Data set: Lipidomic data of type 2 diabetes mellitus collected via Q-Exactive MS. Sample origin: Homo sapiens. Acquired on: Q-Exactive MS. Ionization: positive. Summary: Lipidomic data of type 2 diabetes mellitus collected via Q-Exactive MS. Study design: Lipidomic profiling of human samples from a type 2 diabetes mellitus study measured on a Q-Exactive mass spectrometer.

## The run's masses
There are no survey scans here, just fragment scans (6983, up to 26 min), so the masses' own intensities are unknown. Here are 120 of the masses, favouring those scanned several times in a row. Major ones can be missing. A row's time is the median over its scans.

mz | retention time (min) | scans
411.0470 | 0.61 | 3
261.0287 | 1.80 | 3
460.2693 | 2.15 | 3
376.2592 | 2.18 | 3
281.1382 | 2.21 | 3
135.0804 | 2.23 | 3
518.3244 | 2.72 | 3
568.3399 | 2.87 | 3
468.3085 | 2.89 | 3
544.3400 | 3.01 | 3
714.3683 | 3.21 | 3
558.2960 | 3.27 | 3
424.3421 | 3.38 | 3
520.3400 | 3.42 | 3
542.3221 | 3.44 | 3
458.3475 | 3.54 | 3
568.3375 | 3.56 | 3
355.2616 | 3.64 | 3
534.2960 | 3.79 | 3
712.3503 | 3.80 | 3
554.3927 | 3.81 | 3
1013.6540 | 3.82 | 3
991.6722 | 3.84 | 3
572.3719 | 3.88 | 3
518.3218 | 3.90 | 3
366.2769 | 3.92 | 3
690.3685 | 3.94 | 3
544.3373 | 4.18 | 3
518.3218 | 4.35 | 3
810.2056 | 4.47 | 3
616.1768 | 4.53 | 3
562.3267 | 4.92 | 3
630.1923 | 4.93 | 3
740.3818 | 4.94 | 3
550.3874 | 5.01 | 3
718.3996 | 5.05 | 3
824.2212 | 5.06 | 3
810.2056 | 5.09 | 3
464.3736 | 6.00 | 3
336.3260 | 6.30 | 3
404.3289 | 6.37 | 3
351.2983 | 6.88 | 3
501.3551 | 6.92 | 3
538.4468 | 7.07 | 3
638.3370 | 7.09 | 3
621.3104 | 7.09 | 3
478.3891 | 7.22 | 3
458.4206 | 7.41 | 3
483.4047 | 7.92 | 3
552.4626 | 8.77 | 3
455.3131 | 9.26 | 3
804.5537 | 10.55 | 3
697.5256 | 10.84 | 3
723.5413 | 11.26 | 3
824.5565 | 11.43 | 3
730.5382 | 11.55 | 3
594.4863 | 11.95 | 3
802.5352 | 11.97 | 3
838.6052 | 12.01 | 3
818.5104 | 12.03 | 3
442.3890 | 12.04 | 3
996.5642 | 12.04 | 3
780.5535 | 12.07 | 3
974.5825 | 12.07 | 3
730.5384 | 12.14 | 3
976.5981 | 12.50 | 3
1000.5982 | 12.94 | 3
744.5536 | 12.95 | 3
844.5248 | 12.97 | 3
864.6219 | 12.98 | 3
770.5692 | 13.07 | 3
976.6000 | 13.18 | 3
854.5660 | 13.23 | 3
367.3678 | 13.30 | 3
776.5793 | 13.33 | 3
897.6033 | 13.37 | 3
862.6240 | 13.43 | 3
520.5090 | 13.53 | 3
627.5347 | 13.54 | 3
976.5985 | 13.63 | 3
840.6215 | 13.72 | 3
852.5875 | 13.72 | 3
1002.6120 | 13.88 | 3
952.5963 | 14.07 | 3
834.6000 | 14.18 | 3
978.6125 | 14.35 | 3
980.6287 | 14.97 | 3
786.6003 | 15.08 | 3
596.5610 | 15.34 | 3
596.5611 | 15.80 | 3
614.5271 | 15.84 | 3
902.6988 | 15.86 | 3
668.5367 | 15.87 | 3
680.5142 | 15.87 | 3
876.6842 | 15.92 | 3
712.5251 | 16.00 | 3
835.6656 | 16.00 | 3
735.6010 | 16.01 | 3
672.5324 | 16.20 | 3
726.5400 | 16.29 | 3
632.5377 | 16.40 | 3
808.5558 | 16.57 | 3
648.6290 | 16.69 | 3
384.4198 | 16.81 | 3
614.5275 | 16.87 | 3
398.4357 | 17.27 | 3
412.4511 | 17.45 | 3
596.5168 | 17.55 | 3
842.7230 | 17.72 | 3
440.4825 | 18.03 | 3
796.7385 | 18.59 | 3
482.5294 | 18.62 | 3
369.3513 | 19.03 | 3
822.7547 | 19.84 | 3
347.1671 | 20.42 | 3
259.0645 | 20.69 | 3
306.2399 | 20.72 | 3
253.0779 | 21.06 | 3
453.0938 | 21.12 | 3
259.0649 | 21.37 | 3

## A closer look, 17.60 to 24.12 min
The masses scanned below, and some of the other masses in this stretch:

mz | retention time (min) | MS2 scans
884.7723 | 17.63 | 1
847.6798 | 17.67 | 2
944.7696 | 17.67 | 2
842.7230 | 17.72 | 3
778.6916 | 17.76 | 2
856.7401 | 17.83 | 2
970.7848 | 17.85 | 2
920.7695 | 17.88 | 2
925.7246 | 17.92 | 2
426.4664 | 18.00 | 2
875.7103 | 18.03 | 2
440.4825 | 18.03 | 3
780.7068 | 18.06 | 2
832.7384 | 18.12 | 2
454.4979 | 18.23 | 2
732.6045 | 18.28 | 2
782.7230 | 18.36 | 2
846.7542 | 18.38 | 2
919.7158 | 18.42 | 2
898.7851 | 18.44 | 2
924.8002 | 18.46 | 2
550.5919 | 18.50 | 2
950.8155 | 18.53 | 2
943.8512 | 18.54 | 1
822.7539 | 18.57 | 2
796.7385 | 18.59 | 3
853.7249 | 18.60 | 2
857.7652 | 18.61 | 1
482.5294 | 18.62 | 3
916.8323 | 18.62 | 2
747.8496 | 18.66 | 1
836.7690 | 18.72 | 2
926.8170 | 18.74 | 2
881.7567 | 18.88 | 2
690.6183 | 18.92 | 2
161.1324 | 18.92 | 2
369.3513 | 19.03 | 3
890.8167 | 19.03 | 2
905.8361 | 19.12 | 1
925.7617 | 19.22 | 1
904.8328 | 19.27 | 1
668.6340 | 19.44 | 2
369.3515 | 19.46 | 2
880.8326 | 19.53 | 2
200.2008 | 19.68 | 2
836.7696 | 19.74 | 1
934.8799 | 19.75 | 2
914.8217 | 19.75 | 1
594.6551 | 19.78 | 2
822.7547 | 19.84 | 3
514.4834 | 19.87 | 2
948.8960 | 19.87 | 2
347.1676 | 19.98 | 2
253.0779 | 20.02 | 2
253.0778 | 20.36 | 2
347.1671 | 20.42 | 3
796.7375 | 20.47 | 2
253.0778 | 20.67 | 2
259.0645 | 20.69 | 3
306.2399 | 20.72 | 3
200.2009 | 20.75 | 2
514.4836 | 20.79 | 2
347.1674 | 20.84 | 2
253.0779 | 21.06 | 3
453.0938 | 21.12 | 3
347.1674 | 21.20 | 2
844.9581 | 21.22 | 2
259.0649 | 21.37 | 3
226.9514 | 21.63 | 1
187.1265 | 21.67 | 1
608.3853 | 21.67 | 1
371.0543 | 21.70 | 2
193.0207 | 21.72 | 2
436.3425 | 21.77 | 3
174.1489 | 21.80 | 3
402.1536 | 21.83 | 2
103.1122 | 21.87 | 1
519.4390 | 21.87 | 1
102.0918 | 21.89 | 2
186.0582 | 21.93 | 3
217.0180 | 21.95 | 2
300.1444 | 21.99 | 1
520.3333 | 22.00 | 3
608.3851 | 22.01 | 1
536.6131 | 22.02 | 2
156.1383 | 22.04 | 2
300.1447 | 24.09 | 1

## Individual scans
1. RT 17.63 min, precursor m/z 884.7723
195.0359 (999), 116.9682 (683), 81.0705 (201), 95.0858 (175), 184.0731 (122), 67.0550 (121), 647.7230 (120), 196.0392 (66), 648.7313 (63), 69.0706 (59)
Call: Tentative composition C56H102NO6+. A better scan would help confirm this. Some main peaks are unassigned, so the spectrum may be mixed.

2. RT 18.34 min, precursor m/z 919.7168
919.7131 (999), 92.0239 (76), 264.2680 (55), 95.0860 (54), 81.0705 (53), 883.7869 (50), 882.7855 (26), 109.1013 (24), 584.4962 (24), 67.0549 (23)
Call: Composition C57H100KO6+; not identified further. Another ion of the same compound would help confirm this.
Fragment ions:
919.7131 precursor
109.1013 C8H13+
95.0860 C7H11+
81.0705 C6H9+
67.0549 C5H7+

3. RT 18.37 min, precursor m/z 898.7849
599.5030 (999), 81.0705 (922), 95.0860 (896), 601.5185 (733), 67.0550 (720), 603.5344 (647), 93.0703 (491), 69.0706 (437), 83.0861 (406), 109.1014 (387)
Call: Lipid: TG 54:5 (C57H100O6, [M+NH4]+). Sum composition; the individual chains are not resolved.
Fragment ions:
109.1014 C8H13+
95.0860 C7H11+
93.0703 C7H9+
83.0861 C6H11+
81.0705 C6H9+
69.0706 C5H9+
67.0550 C5H7+

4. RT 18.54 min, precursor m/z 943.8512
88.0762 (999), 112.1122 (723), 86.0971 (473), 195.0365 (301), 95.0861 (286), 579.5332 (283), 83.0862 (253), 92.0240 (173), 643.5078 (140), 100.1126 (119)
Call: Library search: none. No confident formula. Low-mass fragments fit 112.1122 C7H14N+, 100.1126 C6H14N+, 95.0861 C7H11+, 88.0762 C4H10NO+, 86.0971 C5H12N+, 83.0862 C6H11+. Commonly read as 86.0971 (leucine or isoleucine immonium), though other structures fit.

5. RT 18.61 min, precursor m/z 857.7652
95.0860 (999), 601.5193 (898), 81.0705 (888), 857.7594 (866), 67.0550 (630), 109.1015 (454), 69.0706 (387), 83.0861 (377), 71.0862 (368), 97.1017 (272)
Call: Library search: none. No confident formula. Low-mass fragments fit 109.1015 C8H13+, 97.1017 C7H13+, 95.0860 C7H11+, 83.0861 C6H11+, 81.0705 C6H9+, 71.0862 C5H11+, 69.0706 C5H9+, 67.0550 C5H7+.

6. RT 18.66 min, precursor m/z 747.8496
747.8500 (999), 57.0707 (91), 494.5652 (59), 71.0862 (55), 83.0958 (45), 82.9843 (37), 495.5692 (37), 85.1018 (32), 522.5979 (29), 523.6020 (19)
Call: Tentative composition C52H108N+. The selected precursor is its M+1 isotope peak.

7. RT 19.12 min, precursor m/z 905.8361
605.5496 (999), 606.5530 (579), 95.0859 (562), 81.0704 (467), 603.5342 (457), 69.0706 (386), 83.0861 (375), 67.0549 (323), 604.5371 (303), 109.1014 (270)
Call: Composition C57H110NO6+; not identified further. Class: Glycerolipids. The selected precursor is its M+1 isotope peak.

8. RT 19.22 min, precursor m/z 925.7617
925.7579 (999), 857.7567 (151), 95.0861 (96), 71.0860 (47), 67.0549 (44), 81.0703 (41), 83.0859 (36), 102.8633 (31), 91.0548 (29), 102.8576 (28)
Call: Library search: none. No confident formula. Low-mass fragments fit 95.0861 C7H11+, 91.0548 C7H7+, 83.0859 C6H11+, 81.0703 C6H9+, 71.0860 C5H11+, 67.0549 C5H7+. Commonly read as 91.0548 (benzyl or tropylium), though other structures fit.

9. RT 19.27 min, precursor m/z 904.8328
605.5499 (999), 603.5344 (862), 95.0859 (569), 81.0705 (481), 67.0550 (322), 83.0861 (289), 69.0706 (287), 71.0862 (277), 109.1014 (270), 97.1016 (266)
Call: Level 3: TG 54:2 | C57H106O6 | [M+NH4]+.
Fragment ions:
109.1014 C8H13+
97.1016 C7H13+
95.0859 C7H11+
83.0861 C6H11+
81.0705 C6H9+
71.0862 C5H11+
69.0706 C5H9+
67.0550 C5H7+

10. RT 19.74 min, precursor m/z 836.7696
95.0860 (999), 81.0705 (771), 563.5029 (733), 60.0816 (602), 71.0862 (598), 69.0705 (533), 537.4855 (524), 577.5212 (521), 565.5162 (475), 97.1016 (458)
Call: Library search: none. No confident formula. Low-mass fragments fit 97.1016 C7H13+, 95.0860 C7H11+, 81.0705 C6H9+, 71.0862 C5H11+, 69.0705 C5H9+.

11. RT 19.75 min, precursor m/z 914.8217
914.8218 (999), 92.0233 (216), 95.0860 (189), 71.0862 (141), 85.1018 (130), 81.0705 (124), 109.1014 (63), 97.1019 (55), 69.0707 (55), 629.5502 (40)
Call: Tentative composition C57H110NaO6+.

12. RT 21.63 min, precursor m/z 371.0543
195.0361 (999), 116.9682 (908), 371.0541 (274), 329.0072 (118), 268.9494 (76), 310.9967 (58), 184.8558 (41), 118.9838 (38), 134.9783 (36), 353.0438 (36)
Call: Reads as metal adduct ion.

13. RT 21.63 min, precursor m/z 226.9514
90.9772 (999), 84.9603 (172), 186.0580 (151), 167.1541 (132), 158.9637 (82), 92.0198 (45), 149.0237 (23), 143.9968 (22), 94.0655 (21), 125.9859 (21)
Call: Reads as salt cluster ion.

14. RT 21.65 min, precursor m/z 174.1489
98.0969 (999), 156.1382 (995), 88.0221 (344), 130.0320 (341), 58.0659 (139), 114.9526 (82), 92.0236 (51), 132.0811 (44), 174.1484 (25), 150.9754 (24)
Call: Composition C9H20NO2+; not identified further.
Fragment ions:
174.1484 precursor
156.1382 C9H18NO+ loss of H2O
98.0969 C6H12N+ loss of C3H8O2
58.0659 C3H8N+ loss of C6H12O2

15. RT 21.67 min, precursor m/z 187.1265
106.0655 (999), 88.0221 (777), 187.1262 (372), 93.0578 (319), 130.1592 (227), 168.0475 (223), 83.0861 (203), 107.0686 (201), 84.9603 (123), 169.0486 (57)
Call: Tentative composition C9H19N2S+.

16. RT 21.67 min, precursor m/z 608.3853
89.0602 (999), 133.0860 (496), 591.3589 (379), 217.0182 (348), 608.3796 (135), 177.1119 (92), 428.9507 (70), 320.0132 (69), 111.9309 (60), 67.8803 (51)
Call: [M+NH4]+ of C26H54O14; probably HO-PEG13-OH, OCCOCCOCCOCCOCCOCCOCCOCCOCCOCCOCCOCCOCCO or a near isomer. Class: Organooxygen compounds.
Fragment ions:
591.3589 C26H55O14+ loss of NH3
177.1119 C8H17O4+
133.0860 C6H13O3+
89.0602 C4H9O2+
Candidates for C26H54O14 [M+NH4]+, with the chance of each:
47% HO-PEG13-OH, OCCOCCOCCOCCOCCOCCOCCOCCOCCOCCOCCOCCOCCO
53% other

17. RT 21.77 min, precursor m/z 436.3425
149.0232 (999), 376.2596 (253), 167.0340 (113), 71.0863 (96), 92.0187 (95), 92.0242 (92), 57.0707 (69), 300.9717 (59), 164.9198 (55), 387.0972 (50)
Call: Tentatively Diisononyl phthalate, CC(C)CCCCCCOC(=O)c1ccccc1C(=O)OCCCCCCC(C)C or a related isomer (C26H42O4, [M+NH4]+). A better scan would help confirm this.
Fragment ions:
167.0340 C8H7O4+
149.0232 C8H5O3+
71.0863 C5H11+
57.0707 C4H9+

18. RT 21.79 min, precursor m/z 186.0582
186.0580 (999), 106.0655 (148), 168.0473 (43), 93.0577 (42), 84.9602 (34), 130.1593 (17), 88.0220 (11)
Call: Tentative composition C8H12NO2S+.
Fragment ions:
186.0580 precursor
168.0473 C8H10NOS+ loss of H2O
106.0655 C7H8N+ loss of CH4O2S
93.0577 C6H7N+•
88.0220 C3H6NS+ loss of C5H6O2

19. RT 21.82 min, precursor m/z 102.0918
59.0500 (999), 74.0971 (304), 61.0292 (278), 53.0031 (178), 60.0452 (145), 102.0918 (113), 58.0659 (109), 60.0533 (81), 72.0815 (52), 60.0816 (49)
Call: Tentative composition C5H12NO+.
Fragment ions:
102.0918 precursor
74.0971 C4H12N+ loss of CO
72.0815 C4H10N+ loss of CH2O
60.0816 C3H10N+ loss of C2H2O
60.0452 C2H6NO+ loss of C3H6
59.0500 C3H7O+ loss of C2H5N
58.0659 C3H8N+ loss of C2H4O

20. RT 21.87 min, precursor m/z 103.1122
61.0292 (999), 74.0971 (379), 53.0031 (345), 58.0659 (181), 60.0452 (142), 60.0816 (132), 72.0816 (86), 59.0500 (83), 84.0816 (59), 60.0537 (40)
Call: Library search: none. No confident formula. Low-mass fragments fit 74.0971 C4H12N+.

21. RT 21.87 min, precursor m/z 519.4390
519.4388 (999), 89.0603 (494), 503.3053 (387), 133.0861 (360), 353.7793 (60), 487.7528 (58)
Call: C31H60NaO4+; most likely C31H60O4 as [M+Na]+. No structure assigned. Another ion of the same compound would help confirm this.

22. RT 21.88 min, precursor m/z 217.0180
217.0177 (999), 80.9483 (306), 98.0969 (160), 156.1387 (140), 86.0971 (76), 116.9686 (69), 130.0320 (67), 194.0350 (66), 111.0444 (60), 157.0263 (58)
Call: Reads as inorganic or metal-containing ion. A better scan would help confirm this.

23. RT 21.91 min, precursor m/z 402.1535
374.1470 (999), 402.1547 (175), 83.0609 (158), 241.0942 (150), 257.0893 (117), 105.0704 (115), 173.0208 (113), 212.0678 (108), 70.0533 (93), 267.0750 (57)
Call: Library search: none. No confident formula. Low-mass fragments fit 105.0704 C8H9+, 83.0609 C4H7N2+.

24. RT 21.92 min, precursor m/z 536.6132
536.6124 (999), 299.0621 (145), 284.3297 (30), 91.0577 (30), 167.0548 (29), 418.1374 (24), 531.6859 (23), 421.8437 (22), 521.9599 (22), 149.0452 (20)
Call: Reads as siloxane background ion.

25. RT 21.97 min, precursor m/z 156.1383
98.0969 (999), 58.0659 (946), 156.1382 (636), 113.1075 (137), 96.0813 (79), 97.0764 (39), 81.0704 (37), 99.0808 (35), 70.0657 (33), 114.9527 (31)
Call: Tentatively Triacetonamine, CC1(C)CC(=O)CC(C)(C)N1 (C9H17NO, [M+H]+).
Fragment ions:
156.1382 precursor
98.0969 C6H12N+ loss of C3H6O
96.0813 C6H10N+ loss of C3H8O
58.0659 C3H8N+ loss of C6H10O
Candidates for C9H17NO [M+H]+, with the chance of each:
66% Triacetonamine, CC1(C)CC(=O)CC(C)(C)N1
34% other

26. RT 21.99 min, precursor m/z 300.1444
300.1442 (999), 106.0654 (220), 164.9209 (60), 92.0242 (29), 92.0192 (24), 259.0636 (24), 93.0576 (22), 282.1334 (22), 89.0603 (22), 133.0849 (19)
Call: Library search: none. Ranked ion formulas (unconfirmed): C14H22NO6+, score 0.70. If right, neutral C14H21NO6, [M+H]+. Under C14H22NO6+: peaks explained: 106.0654 C7H8N+, 89.0603 C4H9O2+.

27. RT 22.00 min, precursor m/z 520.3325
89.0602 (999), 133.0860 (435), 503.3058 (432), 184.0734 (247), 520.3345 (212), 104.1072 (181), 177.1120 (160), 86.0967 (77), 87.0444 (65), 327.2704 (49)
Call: [M+NH4]+ of C22H46O12; probably undecaethylene glycol, OCCOCCOCCOCCOCCOCCOCCOCCOCCOCCOCCO or a near isomer. Class: Organooxygen compounds.
Fragment ions:
520.3345 precursor
177.1120 C8H17O4+
133.0860 C6H13O3+
89.0602 C4H9O2+
87.0444 C4H7O2+
Candidates for C22H46O12 [M+NH4]+, with the chance of each:
30% undecaethylene glycol, OCCOCCOCCOCCOCCOCCOCCOCCOCCOCCOCCO
70% other

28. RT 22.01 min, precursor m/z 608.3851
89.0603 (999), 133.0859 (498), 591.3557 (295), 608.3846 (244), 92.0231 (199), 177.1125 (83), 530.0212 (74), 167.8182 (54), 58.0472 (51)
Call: [M+NH4]+ of C26H54O14; probably HO-PEG13-OH, OCCOCCOCCOCCOCCOCCOCCOCCOCCOCCOCCOCCOCCO or a near isomer. Class: Organooxygen compounds.
Fragment ions:
608.3846 precursor
177.1125 C8H17O4+
133.0859 C6H13O3+
89.0603 C4H9O2+
Candidates for C26H54O14 [M+NH4]+, with the chance of each:
49% HO-PEG13-OH, OCCOCCOCCOCCOCCOCCOCCOCCOCCOCCOCCOCCOCCO
51% other

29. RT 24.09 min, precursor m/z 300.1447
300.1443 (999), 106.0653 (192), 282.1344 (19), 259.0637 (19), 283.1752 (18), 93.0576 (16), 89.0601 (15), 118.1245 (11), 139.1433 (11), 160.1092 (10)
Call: Tentative composition C14H22NO6+. A better scan would help confirm this.
Fragment ions:
300.1443 precursor
282.1344 C14H20NO5+ loss of H2O
106.0653 C7H8N+ loss of C7H14O6
89.0601 C4H9O2+
Candidates for C14H21NO6 [M+H]+, with the chance of each:
9% 2-amino-4-[2-[2-(2-methoxyethoxy)ethoxy]ethoxy]benzoic acid, COCCOCCOCCOc1ccc(C(=O)O)c(N)c1
4% CC(=O)OC1C(C)OC(CCC#N)C(CO)C1OC(C)=O
3% COC(=O)C1CN2CC3OC(C)(C)OC3C2C1C(=O)OC
84% other

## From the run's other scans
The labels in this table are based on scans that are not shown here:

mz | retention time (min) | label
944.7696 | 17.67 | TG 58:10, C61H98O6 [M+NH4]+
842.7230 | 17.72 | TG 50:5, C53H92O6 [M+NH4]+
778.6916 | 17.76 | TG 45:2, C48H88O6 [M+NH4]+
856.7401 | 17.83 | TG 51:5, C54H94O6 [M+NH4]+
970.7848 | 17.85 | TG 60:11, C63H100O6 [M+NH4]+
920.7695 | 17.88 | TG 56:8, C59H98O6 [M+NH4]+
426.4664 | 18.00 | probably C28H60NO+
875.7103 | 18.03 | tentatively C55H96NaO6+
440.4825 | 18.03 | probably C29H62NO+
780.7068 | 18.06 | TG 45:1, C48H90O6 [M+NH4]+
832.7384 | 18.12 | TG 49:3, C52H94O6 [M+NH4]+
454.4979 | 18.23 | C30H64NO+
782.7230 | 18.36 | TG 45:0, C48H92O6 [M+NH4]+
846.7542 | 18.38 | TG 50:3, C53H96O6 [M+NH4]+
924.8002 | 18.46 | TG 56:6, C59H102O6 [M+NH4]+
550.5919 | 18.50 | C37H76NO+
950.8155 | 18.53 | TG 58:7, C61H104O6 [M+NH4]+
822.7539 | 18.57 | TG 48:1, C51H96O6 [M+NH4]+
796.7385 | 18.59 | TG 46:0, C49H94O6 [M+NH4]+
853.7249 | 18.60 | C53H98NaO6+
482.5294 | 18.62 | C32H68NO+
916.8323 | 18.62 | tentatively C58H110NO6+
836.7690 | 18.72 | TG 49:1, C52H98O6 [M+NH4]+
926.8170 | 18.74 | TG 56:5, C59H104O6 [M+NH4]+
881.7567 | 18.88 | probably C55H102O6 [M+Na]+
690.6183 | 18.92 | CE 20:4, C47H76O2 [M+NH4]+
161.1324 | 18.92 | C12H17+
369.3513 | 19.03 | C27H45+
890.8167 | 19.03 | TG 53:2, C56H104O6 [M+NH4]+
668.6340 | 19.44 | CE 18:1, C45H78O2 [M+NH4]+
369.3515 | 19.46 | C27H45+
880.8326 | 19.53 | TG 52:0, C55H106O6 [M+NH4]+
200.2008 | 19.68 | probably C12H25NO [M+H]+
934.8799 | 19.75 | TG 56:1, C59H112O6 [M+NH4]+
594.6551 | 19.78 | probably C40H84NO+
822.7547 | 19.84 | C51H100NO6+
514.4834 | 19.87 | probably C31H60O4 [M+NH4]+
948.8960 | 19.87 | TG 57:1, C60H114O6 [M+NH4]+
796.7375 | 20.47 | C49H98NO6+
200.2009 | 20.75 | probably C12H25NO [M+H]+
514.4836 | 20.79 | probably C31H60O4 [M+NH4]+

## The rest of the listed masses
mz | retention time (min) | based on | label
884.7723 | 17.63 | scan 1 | tentatively C56H102NO6+ (the spectrum may be mixed)
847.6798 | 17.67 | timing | probably [M+Na]+ of the molecule that gives 842.7230 (TG 50:5)
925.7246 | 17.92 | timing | probably [M+Na]+ of the molecule that gives 920.7695 (TG 56:8)
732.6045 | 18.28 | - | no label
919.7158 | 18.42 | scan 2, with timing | probably [M+K]+ of the molecule that gives 898.7851 (TG 54:5)
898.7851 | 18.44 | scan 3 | TG 54:5, C57H100O6 [M+NH4]+
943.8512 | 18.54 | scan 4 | no label
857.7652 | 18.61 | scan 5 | no label
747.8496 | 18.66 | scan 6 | perhaps an isotope peak of C52H108N+
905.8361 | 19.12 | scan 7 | perhaps an isotope peak of C57H110NO6+
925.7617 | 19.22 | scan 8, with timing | probably [M+K]+ of the molecule that gives 904.8328 (TG 54:2)
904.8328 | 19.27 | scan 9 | TG 54:2, C57H106O6 [M+NH4]+
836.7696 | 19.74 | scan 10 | no label
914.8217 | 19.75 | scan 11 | perhaps an isotope peak of C57H110NaO6+
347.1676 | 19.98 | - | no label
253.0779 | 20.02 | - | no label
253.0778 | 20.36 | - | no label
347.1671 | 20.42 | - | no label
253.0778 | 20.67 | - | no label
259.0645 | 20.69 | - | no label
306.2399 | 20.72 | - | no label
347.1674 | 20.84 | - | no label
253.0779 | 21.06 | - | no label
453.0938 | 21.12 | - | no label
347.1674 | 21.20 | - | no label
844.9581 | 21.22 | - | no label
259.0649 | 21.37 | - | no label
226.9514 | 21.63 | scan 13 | probably a salt cluster ion
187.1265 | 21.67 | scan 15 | tentatively C9H19N2S+
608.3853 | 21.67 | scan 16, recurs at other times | likely HO-PEG13-OH or an isomer, C26H54O14 [M+NH4]+, usually a lab contaminant (perhaps background, or a peak's tail)
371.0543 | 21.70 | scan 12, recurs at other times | probably a metal adduct ion (perhaps background, or a peak's tail)
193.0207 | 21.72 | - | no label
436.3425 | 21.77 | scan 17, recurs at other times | tentatively Diisononyl phthalate or an isomer, C26H42O4 [M+NH4]+, usually a lab contaminant (perhaps background, or a peak's tail)
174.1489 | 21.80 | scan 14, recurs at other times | C9H20NO2+ (perhaps background, or a peak's tail)
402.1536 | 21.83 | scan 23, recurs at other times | no label (perhaps background, or a peak's tail)
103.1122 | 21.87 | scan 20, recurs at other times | no label (perhaps background, or a peak's tail)
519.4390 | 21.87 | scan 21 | probably C31H60O4 [M+Na]+
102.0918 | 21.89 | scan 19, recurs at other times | tentatively C5H12NO+ (perhaps background, or a peak's tail)
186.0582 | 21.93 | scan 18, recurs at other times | tentatively C8H12NO2S+ (perhaps background, or a peak's tail)
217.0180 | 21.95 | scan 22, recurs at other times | probably an inorganic or metal-containing ion (perhaps background, or a peak's tail)
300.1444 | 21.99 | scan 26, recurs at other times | no label (perhaps background, or a peak's tail)
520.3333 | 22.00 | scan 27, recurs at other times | likely undecaethylene glycol or an isomer, C22H46O12 [M+NH4]+, usually a lab contaminant (perhaps background, or a peak's tail)
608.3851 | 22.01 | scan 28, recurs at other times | likely HO-PEG13-OH or an isomer, C26H54O14 [M+NH4]+, usually a lab contaminant (perhaps background, or a peak's tail)
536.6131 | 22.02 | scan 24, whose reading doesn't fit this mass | no label
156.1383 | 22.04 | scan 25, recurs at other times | tentatively Triacetonamine, C9H17NO [M+H]+, usually a lab contaminant (perhaps background, or a peak's tail)
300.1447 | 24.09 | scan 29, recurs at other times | tentatively C14H22NO6+ (perhaps background, or a peak's tail)

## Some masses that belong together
- At 17.72 min, 2 masses probably come from one molecule, TG 50:5 (C53H92O6): 842.7230 [M+NH4]+ and 847.6798 [M+Na]+.
- At 17.88 min, 2 masses probably come from one molecule, TG 56:8 (C59H98O6): 920.7695 [M+NH4]+ and 925.7246 [M+Na]+.
- At 18.44 min, 2 masses probably come from one molecule, TG 54:5 (C57H100O6): 898.7851 [M+NH4]+ and 919.7158 [M+K]+.
- At 19.27 min, 2 masses probably come from one molecule, TG 54:2 (C57H106O6): 904.8328 [M+NH4]+ and 925.7617 [M+K]+.